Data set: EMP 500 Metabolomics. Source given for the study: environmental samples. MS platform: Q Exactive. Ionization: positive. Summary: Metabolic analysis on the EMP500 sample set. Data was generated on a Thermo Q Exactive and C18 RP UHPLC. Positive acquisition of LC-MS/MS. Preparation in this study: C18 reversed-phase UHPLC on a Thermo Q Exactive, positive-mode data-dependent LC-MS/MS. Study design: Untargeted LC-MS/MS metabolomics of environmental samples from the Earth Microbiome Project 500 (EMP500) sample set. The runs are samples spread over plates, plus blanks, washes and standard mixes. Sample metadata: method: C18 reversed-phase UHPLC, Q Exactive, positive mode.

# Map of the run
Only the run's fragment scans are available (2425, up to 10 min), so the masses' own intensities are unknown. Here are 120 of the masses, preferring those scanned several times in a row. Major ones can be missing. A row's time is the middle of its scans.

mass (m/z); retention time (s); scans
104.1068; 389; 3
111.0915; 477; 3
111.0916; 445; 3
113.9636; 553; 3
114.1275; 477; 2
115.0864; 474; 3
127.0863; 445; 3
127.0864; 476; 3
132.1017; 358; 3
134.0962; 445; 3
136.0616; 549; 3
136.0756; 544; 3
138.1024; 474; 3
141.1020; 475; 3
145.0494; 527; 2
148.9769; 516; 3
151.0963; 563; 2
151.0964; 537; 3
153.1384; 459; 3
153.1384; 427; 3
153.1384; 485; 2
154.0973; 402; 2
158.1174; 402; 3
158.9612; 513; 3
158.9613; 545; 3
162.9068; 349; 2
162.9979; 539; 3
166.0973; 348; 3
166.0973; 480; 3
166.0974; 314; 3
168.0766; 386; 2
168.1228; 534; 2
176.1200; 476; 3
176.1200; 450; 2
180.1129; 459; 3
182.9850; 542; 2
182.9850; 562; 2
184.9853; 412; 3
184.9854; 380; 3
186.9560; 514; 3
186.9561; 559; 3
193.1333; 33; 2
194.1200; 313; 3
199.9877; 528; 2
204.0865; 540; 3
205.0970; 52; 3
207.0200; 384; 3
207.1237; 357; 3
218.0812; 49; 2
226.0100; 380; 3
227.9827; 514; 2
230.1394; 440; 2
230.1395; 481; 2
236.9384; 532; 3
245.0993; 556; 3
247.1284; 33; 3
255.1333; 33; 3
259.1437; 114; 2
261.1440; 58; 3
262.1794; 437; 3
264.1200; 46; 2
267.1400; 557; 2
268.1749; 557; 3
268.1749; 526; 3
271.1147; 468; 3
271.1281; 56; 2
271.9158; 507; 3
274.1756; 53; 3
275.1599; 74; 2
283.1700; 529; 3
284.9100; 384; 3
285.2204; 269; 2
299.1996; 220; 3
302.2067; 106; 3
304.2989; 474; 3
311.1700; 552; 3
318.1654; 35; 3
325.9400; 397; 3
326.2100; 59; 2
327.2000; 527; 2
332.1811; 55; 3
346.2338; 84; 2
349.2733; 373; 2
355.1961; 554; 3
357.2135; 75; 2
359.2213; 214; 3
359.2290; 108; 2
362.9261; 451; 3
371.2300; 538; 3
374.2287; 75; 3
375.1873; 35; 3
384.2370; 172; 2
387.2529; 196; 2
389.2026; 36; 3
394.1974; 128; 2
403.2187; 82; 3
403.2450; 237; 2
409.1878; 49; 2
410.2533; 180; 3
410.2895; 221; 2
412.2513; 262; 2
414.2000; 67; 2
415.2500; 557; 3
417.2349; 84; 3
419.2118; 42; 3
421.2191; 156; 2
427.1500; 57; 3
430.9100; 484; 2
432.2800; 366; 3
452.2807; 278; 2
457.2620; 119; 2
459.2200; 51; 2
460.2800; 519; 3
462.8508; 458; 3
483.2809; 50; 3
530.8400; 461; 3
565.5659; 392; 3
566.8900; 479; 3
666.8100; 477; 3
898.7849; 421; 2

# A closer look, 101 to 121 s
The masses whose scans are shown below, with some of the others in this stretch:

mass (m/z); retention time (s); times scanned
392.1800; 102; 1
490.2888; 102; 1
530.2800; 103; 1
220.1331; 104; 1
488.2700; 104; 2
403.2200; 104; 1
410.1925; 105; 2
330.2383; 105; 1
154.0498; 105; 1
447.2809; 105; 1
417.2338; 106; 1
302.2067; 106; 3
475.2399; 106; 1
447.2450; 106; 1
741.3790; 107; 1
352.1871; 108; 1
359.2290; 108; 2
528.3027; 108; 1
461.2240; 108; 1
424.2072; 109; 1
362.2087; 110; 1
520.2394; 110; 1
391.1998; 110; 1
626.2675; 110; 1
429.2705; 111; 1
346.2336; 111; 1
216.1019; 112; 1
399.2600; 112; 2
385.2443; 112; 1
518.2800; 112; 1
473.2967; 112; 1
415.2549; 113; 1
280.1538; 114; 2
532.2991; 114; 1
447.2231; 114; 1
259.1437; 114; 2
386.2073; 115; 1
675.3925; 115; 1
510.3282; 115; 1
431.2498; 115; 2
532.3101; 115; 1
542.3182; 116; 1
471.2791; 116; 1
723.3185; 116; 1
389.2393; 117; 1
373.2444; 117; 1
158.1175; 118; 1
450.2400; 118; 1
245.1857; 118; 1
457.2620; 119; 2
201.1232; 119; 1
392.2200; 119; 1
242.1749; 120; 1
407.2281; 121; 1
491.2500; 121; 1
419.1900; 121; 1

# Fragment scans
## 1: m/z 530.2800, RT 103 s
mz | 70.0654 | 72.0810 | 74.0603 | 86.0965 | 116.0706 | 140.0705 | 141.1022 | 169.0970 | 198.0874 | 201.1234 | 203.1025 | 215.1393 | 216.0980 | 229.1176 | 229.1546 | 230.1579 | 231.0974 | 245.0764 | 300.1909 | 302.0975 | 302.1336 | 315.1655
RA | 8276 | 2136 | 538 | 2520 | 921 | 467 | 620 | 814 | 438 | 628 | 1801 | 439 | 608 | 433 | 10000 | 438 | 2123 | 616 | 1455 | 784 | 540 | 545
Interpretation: Ion C23H40N5O9+, likely [M+H]+ of C23H39N5O9; structure open. Likely class: Polypeptides.
Peaks: 70.0654: C4H8N+; 72.0810: C4H10N+; 74.0603: C3H8NO+; 86.0965: C5H12N+; 116.0706: C5H10NO2+; 140.0705: C7H10NO2+; 141.1022: C7H13N2O+; 169.0970: C8H13N2O2+; 198.0874: C8H12N3O3+; 201.1234: C9H17N2O3+; 203.1025: C8H15N2O4+; 215.1393: C10H19N2O3+; 216.0980: C8H14N3O4+; 229.1176: C10H17N2O4+; 229.1546: C11H21N2O3+; 231.0974: C9H15N2O5+; 245.0764: C9H13N2O6+; 300.1909: C14H26N3O4+; 302.0975: C11H16N3O7+; 302.1336: C12H20N3O6+

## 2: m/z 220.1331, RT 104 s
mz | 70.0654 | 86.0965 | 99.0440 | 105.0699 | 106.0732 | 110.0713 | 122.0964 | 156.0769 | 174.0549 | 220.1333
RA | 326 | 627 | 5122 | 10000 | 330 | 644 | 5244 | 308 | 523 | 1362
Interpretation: Ion C13H18NO2+, likely [M+H]+ of C13H17NO2; structure open.
Peaks: 86.0965: C5H12N+; 99.0440: C5H7O2+; 105.0699: C8H9+; 122.0964: C8H12N+; 220.1333: C13H18NO2+ precursor

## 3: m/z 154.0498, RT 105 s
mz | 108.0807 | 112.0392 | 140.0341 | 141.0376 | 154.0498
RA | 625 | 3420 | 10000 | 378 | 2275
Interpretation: Ion C7H8NO3+, likely [M+H]+ of C7H7NO3; structure open.
Peaks: 112.0392: C5H6NO2+; 140.0341: C6H6NO3+; 154.0498: C7H8NO3+ precursor

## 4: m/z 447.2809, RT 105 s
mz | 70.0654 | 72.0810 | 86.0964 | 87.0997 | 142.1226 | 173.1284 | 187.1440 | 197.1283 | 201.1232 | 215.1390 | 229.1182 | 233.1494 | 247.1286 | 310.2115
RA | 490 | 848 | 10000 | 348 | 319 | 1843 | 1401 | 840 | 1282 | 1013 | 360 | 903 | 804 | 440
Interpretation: Ion C20H39N4O7+, likely [M+H]+ of C20H38N4O7; structure open.
Peaks: 70.0654: C4H8N+; 72.0810: C4H10N+; 86.0964: C5H12N+; 173.1284: C8H17N2O2+; 187.1440: C9H19N2O2+; 197.1283: C10H17N2O2+; 201.1232: C9H17N2O3+; 215.1390: C10H19N2O3+; 233.1494: C10H21N2O4+; 247.1286: C10H19N2O5+; 310.2115: C16H28N3O3+

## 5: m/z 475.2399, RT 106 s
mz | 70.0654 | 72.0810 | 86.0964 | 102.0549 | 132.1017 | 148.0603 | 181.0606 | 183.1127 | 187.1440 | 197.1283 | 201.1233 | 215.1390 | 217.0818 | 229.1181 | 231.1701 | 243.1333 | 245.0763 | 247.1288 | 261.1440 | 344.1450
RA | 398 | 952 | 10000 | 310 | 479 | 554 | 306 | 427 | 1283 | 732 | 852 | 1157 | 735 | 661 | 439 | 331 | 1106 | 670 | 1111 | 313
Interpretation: Ion C20H35N4O9+, likely [M+H]+ of C20H34N4O9; structure open. Likely class: Polypeptides.
Peaks: 72.0810: C4H10N+; 86.0964: C5H12N+; 132.1017: C6H14NO2+; 148.0603: C5H10NO4+; 183.1127: C9H15N2O2+; 187.1440: C9H19N2O2+; 197.1283: C10H17N2O2+; 201.1233: C9H17N2O3+; 215.1390: C10H19N2O3+; 217.0818: C8H13N2O5+; 229.1181: C10H17N2O4+; 231.1701: C11H23N2O3+; 245.0763: C9H13N2O6+; 247.1288: C10H19N2O5+; 261.1440: C11H21N2O5+

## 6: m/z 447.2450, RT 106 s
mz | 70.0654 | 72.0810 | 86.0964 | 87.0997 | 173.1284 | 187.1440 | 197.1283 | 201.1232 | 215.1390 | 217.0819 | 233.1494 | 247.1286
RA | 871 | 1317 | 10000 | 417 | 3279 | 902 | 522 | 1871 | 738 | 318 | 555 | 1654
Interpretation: Ion C19H35N4O8+, likely [M+H]+ of C19H34N4O8; structure open.
Peaks: 70.0654: C4H8N+; 72.0810: C4H10N+; 86.0964: C5H12N+; 173.1284: C8H17N2O2+; 187.1440: C9H19N2O2+; 197.1283: C10H17N2O2+; 201.1232: C9H17N2O3+; 215.1390: C10H19N2O3+; 233.1494: C10H21N2O4+; 247.1286: C10H19N2O5+

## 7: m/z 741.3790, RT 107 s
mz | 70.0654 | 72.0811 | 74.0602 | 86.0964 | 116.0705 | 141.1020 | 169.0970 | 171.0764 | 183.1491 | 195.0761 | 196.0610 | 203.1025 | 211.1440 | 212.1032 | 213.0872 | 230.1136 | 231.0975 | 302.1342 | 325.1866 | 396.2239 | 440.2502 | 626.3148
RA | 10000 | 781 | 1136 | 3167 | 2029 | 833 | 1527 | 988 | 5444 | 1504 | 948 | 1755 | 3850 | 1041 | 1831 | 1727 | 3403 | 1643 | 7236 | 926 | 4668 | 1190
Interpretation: Best ion formula, uncertain: C32H53N8O12+.
Peaks: 70.0654: C4H8N+; 72.0811: C4H10N+; 74.0602: C3H8NO+; 86.0964: C5H12N+; 116.0705: C5H10NO2+; 141.1020: C7H13N2O+; 169.0970: C8H13N2O2+; 171.0764: C7H11N2O3+; 183.1491: C10H19N2O+; 195.0761: C9H11N2O3+; 203.1025: C8H15N2O4+; 211.1440: C11H19N2O2+; 212.1032: C9H14N3O3+; 213.0872: C9H13N2O4+; 230.1136: C9H16N3O4+; 231.0975: C9H15N2O5+; 302.1342: C12H20N3O6+
Structure candidates for C32H52N8O12 [M+H]+, most likely first: 12% CC(C)CC(NC(=O)C1CCCN1C(=O)C(C)NC(=O)C(CCC(=O)O)NC(=O)C(N)C(C)O)C(=O)NC(CC(N)=O)C(=O)N1CCCC1C(=O)O (in silico); 88% not listed

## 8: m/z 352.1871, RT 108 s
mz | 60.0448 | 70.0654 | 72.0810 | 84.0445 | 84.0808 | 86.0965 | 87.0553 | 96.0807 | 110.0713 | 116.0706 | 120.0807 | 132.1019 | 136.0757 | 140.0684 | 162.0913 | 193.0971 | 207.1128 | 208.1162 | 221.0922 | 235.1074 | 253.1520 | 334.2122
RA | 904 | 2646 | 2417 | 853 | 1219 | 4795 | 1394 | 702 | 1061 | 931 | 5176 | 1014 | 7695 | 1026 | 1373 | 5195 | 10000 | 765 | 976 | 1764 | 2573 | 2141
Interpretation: Ion C17H26N3O5+, likely [M+H]+ of C17H25N3O5; structure open.
Peaks: 60.0448: C2H6NO+; 70.0654: C4H8N+; 72.0810: C4H10N+; 84.0445: C4H6NO+; 84.0808: C5H10N+; 86.0965: C5H12N+; 87.0553: C3H7N2O+; 96.0807: C6H10N+; 110.0713: C5H8N3+; 116.0706: C5H10NO2+; 120.0807: C8H10N+; 132.1019: C6H14NO2+; 136.0757: C8H10NO+; 162.0913: C10H12NO+; 193.0971: C10H13N2O2+; 207.1128: C11H15N2O2+; 221.0922: C11H13N2O3+; 235.1074: C12H15N2O3+

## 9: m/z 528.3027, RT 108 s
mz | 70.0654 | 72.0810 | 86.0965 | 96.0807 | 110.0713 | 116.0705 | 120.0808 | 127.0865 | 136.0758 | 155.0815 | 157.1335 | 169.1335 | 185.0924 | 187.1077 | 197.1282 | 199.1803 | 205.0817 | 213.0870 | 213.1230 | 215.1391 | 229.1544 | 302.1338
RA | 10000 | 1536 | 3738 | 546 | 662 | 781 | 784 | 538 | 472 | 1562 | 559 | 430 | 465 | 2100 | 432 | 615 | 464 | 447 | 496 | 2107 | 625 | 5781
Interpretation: Ion C24H42N5O8+, likely [M+H]+ of C24H41N5O8; structure open.
Peaks: 70.0654: C4H8N+; 72.0810: C4H10N+; 86.0965: C5H12N+; 96.0807: C6H10N+; 110.0713: C5H8N3+; 116.0705: C5H10NO2+; 120.0808: C8H10N+; 127.0865: C6H11N2O+; 136.0758: C8H10NO+; 155.0815: C7H11N2O2+; 157.1335: C8H17N2O+; 169.1335: C9H17N2O+; 185.0924: C8H13N2O3+; 187.1077: C8H15N2O3+; 197.1282: C10H17N2O2+; 199.1803: C11H23N2O+; 205.0817: C7H13N2O5+; 213.0870: C9H13N2O4+; 213.1230: C10H17N2O3+; 215.1391: C10H19N2O3+; 229.1544: C11H21N2O3+; 302.1338: C12H20N3O6+

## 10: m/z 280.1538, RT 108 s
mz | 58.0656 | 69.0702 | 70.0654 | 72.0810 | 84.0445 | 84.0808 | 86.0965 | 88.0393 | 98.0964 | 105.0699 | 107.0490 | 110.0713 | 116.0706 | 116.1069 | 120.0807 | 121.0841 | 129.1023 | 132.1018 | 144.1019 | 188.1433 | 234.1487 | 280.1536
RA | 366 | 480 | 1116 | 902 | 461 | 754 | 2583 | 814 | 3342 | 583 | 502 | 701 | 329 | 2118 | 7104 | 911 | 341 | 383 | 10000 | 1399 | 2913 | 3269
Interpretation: The ion is C15H22NO4+.
Peaks: 69.0702: C5H9+; 70.0654: C4H8N+; 72.0810: C4H10N+; 84.0445: C4H6NO+; 84.0808: C5H10N+; 86.0965: C5H12N+; 88.0393: C3H6NO2+; 98.0964: C6H12N+; 105.0699: C8H9+; 107.0490: C7H7O+; 116.1069: C6H14NO+; 120.0807: C8H10N+; 144.1019: C7H14NO2+; 188.1433: C13H18N+; 234.1487: C14H20NO2+; 280.1536: C15H22NO4+ precursor

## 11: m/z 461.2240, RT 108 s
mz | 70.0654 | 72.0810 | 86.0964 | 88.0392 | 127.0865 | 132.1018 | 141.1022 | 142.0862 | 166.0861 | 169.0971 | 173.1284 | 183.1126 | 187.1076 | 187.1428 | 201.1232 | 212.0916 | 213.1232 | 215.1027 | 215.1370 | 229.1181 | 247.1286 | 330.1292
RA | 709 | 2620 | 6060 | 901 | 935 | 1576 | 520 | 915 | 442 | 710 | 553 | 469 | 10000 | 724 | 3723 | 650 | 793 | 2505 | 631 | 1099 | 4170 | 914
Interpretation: Ion C19H33N4O9+, likely [M+H]+ of C19H32N4O9; structure open.
Peaks: 70.0654: C4H8N+; 72.0810: C4H10N+; 86.0964: C5H12N+; 88.0392: C3H6NO2+; 127.0865: C6H11N2O+; 132.1018: C6H14NO2+; 141.1022: C7H13N2O+; 142.0862: C7H12NO2+; 166.0861: C9H12NO2+; 169.0971: C8H13N2O2+; 173.1284: C8H17N2O2+; 183.1126: C9H15N2O2+; 187.1076: C8H15N2O3+; 201.1232: C9H17N2O3+; 212.0916: C10H14NO4+; 213.1232: C10H17N2O3+; 215.1027: C9H15N2O4+; 229.1181: C10H17N2O4+; 247.1286: C10H19N2O5+; 330.1292: C13H20N3O7+

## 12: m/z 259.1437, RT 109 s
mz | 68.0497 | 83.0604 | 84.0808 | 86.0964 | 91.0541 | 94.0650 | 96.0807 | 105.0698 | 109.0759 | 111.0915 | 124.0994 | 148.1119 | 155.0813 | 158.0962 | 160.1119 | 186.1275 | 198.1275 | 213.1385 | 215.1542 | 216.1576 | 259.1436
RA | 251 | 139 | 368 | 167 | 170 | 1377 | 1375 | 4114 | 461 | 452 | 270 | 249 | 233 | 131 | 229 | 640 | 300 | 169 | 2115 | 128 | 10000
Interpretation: The ion is C15H19N2O2+.
Peaks: 68.0497: C4H6N+; 84.0808: C5H10N+; 86.0964: C5H12N+; 91.0541: C7H7+; 94.0650: C6H8N+; 96.0807: C6H10N+; 105.0698: C8H9+; 109.0759: C6H9N2+; 111.0915: C6H11N2+; 148.1119: C10H14N+; 155.0813: C7H11N2O2+; 160.1119: C11H14N+; 186.1275: C13H16N+; 198.1275: C14H16N+; 213.1385: C14H17N2+; 215.1542: C14H19N2+; 259.1436: C15H19N2O2+ precursor

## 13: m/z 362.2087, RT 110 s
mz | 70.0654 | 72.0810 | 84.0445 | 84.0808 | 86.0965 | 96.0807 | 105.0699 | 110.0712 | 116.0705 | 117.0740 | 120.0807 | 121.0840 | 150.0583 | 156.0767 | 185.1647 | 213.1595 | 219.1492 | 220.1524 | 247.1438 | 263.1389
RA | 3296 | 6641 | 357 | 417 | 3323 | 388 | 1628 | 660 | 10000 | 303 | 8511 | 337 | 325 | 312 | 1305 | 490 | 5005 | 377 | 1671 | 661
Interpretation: Ion C19H28N3O4+, likely [M+H]+ of C19H27N3O4; structure open. Likely class: Carboxylic acids and derivatives.
Peaks: 70.0654: C4H8N+; 72.0810: C4H10N+; 84.0808: C5H10N+; 86.0965: C5H12N+; 105.0699: C8H9+; 110.0712: C5H8N3+; 116.0705: C5H10NO2+; 120.0807: C8H10N+; 185.1647: C10H21N2O+; 213.1595: C11H21N2O2+; 219.1492: C13H19N2O+; 247.1438: C14H19N2O2+; 263.1389: C14H19N2O3+
Structure candidates for C19H27N3O4 [M+H]+, most likely first: 17% NCCCCC(=O)NC(Cc1ccccc1)C(=O)N1CCCC1C(=O)O (in silico); 4% Val-Phe-Pro, CC(C)C(N)C(=O)NC(Cc1ccccc1)C(=O)N1CCCC1C(=O)O; 79% not listed

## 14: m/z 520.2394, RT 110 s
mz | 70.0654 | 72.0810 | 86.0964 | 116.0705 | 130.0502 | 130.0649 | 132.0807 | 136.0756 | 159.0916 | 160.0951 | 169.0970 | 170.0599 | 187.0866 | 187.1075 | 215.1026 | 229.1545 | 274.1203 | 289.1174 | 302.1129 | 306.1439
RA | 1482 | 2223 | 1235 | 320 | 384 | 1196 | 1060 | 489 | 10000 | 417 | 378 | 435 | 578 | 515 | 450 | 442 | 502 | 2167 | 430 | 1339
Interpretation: Best ion formula, uncertain: C24H34N5O8+.
Peaks: 70.0654: C4H8N+; 72.0810: C4H10N+; 86.0964: C5H12N+; 130.0649: C9H8N+; 132.0807: C9H10N+; 136.0756: C8H10NO+; 159.0916: C10H11N2+; 170.0599: C11H8NO+; 187.0866: C11H11N2O+; 187.1075: C8H15N2O3+; 215.1026: C9H15N2O4+; 229.1545: C11H21N2O3+; 289.1174: C15H17N2O4+; 302.1129: C15H16N3O4+; 306.1439: C15H20N3O4+

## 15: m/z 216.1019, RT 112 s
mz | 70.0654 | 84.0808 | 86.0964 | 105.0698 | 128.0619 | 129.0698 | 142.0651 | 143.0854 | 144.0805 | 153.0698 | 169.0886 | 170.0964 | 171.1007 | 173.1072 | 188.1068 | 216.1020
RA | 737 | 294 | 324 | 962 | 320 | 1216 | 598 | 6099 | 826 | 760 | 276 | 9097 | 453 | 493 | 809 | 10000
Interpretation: Ion C13H14NO2+, likely [M+H]+ of C13H13NO2; structure open.
Peaks: 70.0654: C4H8N+; 105.0698: C8H9+; 129.0698: C10H9+; 142.0651: C10H8N+; 143.0854: C11H11+; 144.0805: C10H10N+; 153.0698: C12H9+; 170.0964: C12H12N+; 188.1068: C12H14NO+; 216.1020: C13H14NO2+ precursor

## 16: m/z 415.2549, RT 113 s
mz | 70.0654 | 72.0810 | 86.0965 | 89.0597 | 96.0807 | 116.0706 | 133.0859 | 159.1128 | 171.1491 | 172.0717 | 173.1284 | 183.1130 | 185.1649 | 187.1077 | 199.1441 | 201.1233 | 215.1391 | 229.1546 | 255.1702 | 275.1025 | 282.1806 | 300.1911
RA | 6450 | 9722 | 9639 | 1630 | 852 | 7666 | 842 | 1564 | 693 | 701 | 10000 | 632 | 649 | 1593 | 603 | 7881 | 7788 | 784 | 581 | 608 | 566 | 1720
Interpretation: Ion C19H35N4O6+, likely [M+H]+ of C19H34N4O6; structure open.
Peaks: 70.0654: C4H8N+; 72.0810: C4H10N+; 86.0965: C5H12N+; 89.0597: C4H9O2+; 96.0807: C6H10N+; 116.0706: C5H10NO2+; 133.0859: C6H13O3+; 159.1128: C7H15N2O2+; 171.1491: C9H19N2O+; 172.0717: C6H10N3O3+; 173.1284: C8H17N2O2+; 183.1130: C9H15N2O2+; 185.1649: C10H21N2O+; 187.1077: C8H15N2O3+; 199.1441: C10H19N2O2+; 201.1233: C9H17N2O3+; 215.1391: C10H19N2O3+; 229.1546: C11H21N2O3+; 255.1702: C13H23N2O3+; 282.1806: C14H24N3O3+; 300.1911: C14H26N3O4+

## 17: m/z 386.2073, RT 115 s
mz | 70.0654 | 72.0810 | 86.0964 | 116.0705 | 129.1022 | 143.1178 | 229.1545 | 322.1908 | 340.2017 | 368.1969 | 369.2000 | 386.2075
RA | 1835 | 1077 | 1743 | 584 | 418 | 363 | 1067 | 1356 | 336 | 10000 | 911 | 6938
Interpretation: Ion C21H28N3O4+, likely [M+H]+ of C21H27N3O4; structure open.
Peaks: 70.0654: C4H8N+; 72.0810: C4H10N+; 86.0964: C5H12N+; 116.0705: C5H10NO2+; 129.1022: C6H13N2O+; 229.1545: C11H21N2O3+; 322.1908: C20H24N3O+; 368.1969: C21H26N3O3+; 386.2075: C21H28N3O4+ precursor

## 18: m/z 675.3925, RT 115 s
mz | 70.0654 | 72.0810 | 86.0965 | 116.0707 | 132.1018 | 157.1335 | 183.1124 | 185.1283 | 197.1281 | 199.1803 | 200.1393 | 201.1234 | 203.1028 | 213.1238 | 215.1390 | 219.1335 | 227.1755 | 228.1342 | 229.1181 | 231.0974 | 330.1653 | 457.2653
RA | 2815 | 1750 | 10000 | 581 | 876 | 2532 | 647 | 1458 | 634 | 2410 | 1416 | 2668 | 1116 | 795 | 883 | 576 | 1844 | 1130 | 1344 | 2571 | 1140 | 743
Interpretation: Ion C30H55N6O11+, likely [M+H]+ of C30H54N6O11; structure open. A better scan would help confirm this.
Peaks: 70.0654: C4H8N+; 72.0810: C4H10N+; 86.0965: C5H12N+; 116.0707: C5H10NO2+; 132.1018: C6H14NO2+; 157.1335: C8H17N2O+; 183.1124: C9H15N2O2+; 185.1283: C9H17N2O2+; 197.1281: C10H17N2O2+; 199.1803: C11H23N2O+; 200.1393: C9H18N3O2+; 201.1234: C9H17N2O3+; 203.1028: C8H15N2O4+; 213.1238: C10H17N2O3+; 215.1390: C10H19N2O3+; 219.1335: C9H19N2O4+; 227.1755: C12H23N2O2+; 228.1342: C10H18N3O3+; 229.1181: C10H17N2O4+; 231.0974: C9H15N2O5+; 330.1653: C14H24N3O6+

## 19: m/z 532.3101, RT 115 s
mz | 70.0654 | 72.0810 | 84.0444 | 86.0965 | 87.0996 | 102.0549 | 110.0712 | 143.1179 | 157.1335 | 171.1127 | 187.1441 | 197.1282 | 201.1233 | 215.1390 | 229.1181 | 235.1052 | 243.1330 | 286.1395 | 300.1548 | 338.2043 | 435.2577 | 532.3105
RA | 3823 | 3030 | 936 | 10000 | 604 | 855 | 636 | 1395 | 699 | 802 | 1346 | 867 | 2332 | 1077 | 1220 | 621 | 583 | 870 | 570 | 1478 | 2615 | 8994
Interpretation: Ion C25H43N5NaO6+, likely [M+Na]+ of C25H43N5O6; structure open.
Peaks: 70.0654: C4H8N+; 72.0810: C4H10N+; 84.0444: C4H6NO+; 86.0965: C5H12N+; 102.0549: C4H8NO2+; 110.0712: C5H8N3+; 143.1179: C7H15N2O+; 157.1335: C8H17N2O+; 171.1127: C8H15N2O2+; 187.1441: C9H19N2O2+; 197.1282: C10H17N2O2+; 201.1233: C9H17N2O3+; 215.1390: C10H19N2O3+; 229.1181: C10H17N2O4+; 235.1052: C10H16N2NaO3+; 243.1330: C11H19N2O4+; 286.1395: C12H20N3O5+; 300.1548: C13H22N3O5+; 435.2577: C20H36N4NaO5+; 532.3105: C25H43N5NaO6+ precursor

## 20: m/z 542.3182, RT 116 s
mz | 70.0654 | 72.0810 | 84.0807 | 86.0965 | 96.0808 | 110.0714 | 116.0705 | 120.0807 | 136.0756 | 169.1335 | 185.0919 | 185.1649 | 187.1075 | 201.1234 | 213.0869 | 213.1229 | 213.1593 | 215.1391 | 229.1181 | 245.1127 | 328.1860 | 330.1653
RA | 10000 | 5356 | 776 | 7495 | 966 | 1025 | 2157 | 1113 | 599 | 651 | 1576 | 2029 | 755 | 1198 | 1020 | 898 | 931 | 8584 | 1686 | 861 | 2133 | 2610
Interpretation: Tentatively CC(C)CC(N)C(=O)NC(CC(=O)O)C(=O)NC(C(=O)N1CCCC1C(=O)NC(C(=O)O)C(C)C)C(C)C or a related isomer (C25H43N5O8, [M+H]+). Likely class: Polypeptides.
Peaks: 70.0654: C4H8N+; 72.0810: C4H10N+; 84.0807: C5H10N+; 86.0965: C5H12N+; 96.0808: C6H10N+; 110.0714: C5H8N3+; 116.0705: C5H10NO2+; 120.0807: C8H10N+; 136.0756: C8H10NO+; 169.1335: C9H17N2O+; 185.0919: C8H13N2O3+; 185.1649: C10H21N2O+; 187.1075: C8H15N2O3+; 201.1234: C9H17N2O3+; 213.0869: C9H13N2O4+; 213.1229: C10H17N2O3+; 213.1593: C11H21N2O2+; 215.1391: C10H19N2O3+; 229.1181: C10H17N2O4+; 245.1127: C10H17N2O5+; 328.1860: C15H26N3O5+; 330.1653: C14H24N3O6+

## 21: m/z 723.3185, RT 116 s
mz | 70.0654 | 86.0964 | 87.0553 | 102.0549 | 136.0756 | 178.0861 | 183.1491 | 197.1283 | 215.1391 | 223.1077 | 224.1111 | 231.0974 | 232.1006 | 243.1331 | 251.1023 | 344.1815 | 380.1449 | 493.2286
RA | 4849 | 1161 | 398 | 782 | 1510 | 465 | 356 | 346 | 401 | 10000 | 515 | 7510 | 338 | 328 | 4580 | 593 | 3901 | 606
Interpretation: Low-mass fragments fit 136.0756 C8H10NO+, 102.0549 C4H8NO2+, 86.0964 C5H12N+, 70.0654 C4H8N+. No confident formula. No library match.

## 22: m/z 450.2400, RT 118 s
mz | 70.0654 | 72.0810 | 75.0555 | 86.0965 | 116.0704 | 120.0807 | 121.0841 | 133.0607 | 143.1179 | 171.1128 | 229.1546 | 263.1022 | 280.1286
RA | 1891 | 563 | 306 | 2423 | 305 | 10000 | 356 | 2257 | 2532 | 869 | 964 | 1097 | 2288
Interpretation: Low-mass fragments fit 171.1128 C8H15N2O2+, 143.1179 C7H15N2O+, 120.0807 C8H10N+, 86.0965 C5H12N+, 72.0810 C4H10N+, 70.0654 C4H8N+. No confident formula. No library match.

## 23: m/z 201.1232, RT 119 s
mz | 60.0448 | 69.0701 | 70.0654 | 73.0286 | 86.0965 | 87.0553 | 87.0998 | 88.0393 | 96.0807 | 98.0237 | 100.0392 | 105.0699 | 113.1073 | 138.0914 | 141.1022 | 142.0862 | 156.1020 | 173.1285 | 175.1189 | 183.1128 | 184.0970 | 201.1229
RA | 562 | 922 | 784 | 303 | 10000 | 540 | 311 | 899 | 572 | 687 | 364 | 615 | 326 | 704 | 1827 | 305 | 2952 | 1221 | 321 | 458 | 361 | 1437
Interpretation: The ion is C9H17N2O3+.
Peaks: 60.0448: C2H6NO+; 69.0701: C5H9+; 70.0654: C4H8N+; 86.0965: C5H12N+; 87.0553: C3H7N2O+; 88.0393: C3H6NO2+; 96.0807: C6H10N+; 98.0237: C4H4NO2+; 105.0699: C8H9+; 138.0914: C8H12NO+; 141.1022: C7H13N2O+; 156.1020: C8H14NO2+; 173.1285: C8H17N2O2+; 183.1128: C9H15N2O2+; 201.1229: C9H17N2O3+ precursor

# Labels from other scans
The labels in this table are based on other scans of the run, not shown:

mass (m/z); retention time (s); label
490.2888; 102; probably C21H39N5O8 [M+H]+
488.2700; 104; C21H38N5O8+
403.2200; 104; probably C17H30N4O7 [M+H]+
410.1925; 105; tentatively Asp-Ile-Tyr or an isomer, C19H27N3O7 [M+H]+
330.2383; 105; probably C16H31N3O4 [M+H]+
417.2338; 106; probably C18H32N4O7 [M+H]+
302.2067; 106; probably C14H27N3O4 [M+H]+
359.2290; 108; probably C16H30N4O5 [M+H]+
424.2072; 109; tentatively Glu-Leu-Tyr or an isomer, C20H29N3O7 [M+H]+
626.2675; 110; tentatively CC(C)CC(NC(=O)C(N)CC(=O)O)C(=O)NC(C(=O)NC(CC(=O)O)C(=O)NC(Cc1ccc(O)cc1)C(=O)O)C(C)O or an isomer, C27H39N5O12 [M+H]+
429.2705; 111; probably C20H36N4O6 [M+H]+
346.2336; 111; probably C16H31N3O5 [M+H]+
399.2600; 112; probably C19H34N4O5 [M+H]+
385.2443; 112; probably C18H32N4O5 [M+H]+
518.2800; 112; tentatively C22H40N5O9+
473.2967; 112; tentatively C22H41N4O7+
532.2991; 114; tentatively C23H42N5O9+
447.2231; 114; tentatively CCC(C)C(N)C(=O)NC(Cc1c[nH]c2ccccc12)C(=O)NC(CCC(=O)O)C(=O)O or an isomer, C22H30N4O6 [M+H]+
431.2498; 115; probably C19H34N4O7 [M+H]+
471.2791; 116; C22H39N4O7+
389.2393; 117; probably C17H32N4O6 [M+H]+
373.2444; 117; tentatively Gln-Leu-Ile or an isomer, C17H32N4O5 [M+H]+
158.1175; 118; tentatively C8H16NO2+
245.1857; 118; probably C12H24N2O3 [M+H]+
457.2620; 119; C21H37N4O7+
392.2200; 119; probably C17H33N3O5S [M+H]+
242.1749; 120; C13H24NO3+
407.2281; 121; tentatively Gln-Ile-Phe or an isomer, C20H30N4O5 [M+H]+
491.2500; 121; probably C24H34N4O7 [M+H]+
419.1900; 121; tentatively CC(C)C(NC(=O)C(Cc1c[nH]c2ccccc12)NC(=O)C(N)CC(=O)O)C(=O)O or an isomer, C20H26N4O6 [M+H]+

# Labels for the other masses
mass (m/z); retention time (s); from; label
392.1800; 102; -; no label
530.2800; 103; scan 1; probably C23H39N5O9 [M+H]+
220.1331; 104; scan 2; probably C13H17NO2 [M+H]+
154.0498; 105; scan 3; probably C7H7NO3 [M+H]+
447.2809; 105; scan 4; probably C20H38N4O7 [M+H]+
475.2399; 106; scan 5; probably C20H34N4O9 [M+H]+
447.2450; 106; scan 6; probably C19H34N4O8 [M+H]+
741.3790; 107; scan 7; tentatively C32H53N8O12+
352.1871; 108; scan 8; probably C17H25N3O5 [M+H]+
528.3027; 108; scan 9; probably C24H41N5O8 [M+H]+
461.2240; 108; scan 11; probably C19H32N4O9 [M+H]+
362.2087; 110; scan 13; probably C19H27N3O4 [M+H]+
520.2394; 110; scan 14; tentatively C24H34N5O8+
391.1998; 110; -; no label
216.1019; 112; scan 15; probably C13H13NO2 [M+H]+
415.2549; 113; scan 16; probably C19H34N4O6 [M+H]+
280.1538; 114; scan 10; C15H22NO4+
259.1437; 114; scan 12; C15H19N2O2+
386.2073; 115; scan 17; probably C21H27N3O4 [M+H]+
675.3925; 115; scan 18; probably C30H54N6O11 [M+H]+
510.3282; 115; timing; probably [M+H]+ of the molecule that gives 532.3101 (C25H43N5O6)
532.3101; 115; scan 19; probably C25H43N5O6 [M+Na]+
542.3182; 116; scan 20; tentatively CC(C)CC(N)C(=O)NC(CC(=O)O)C(=O)NC(C(=O)N1CCCC1C(=O)NC(C(=O)O)C(C)C)C(C)C or an isomer, C25H43N5O8 [M+H]+
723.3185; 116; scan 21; no label
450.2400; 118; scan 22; no label
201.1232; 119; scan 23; C9H17N2O3+

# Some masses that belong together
- At 115 s, 2 masses probably come from one molecule, C25H43N5O6: 532.3101 [M+Na]+ and 510.3282 [M+H]+.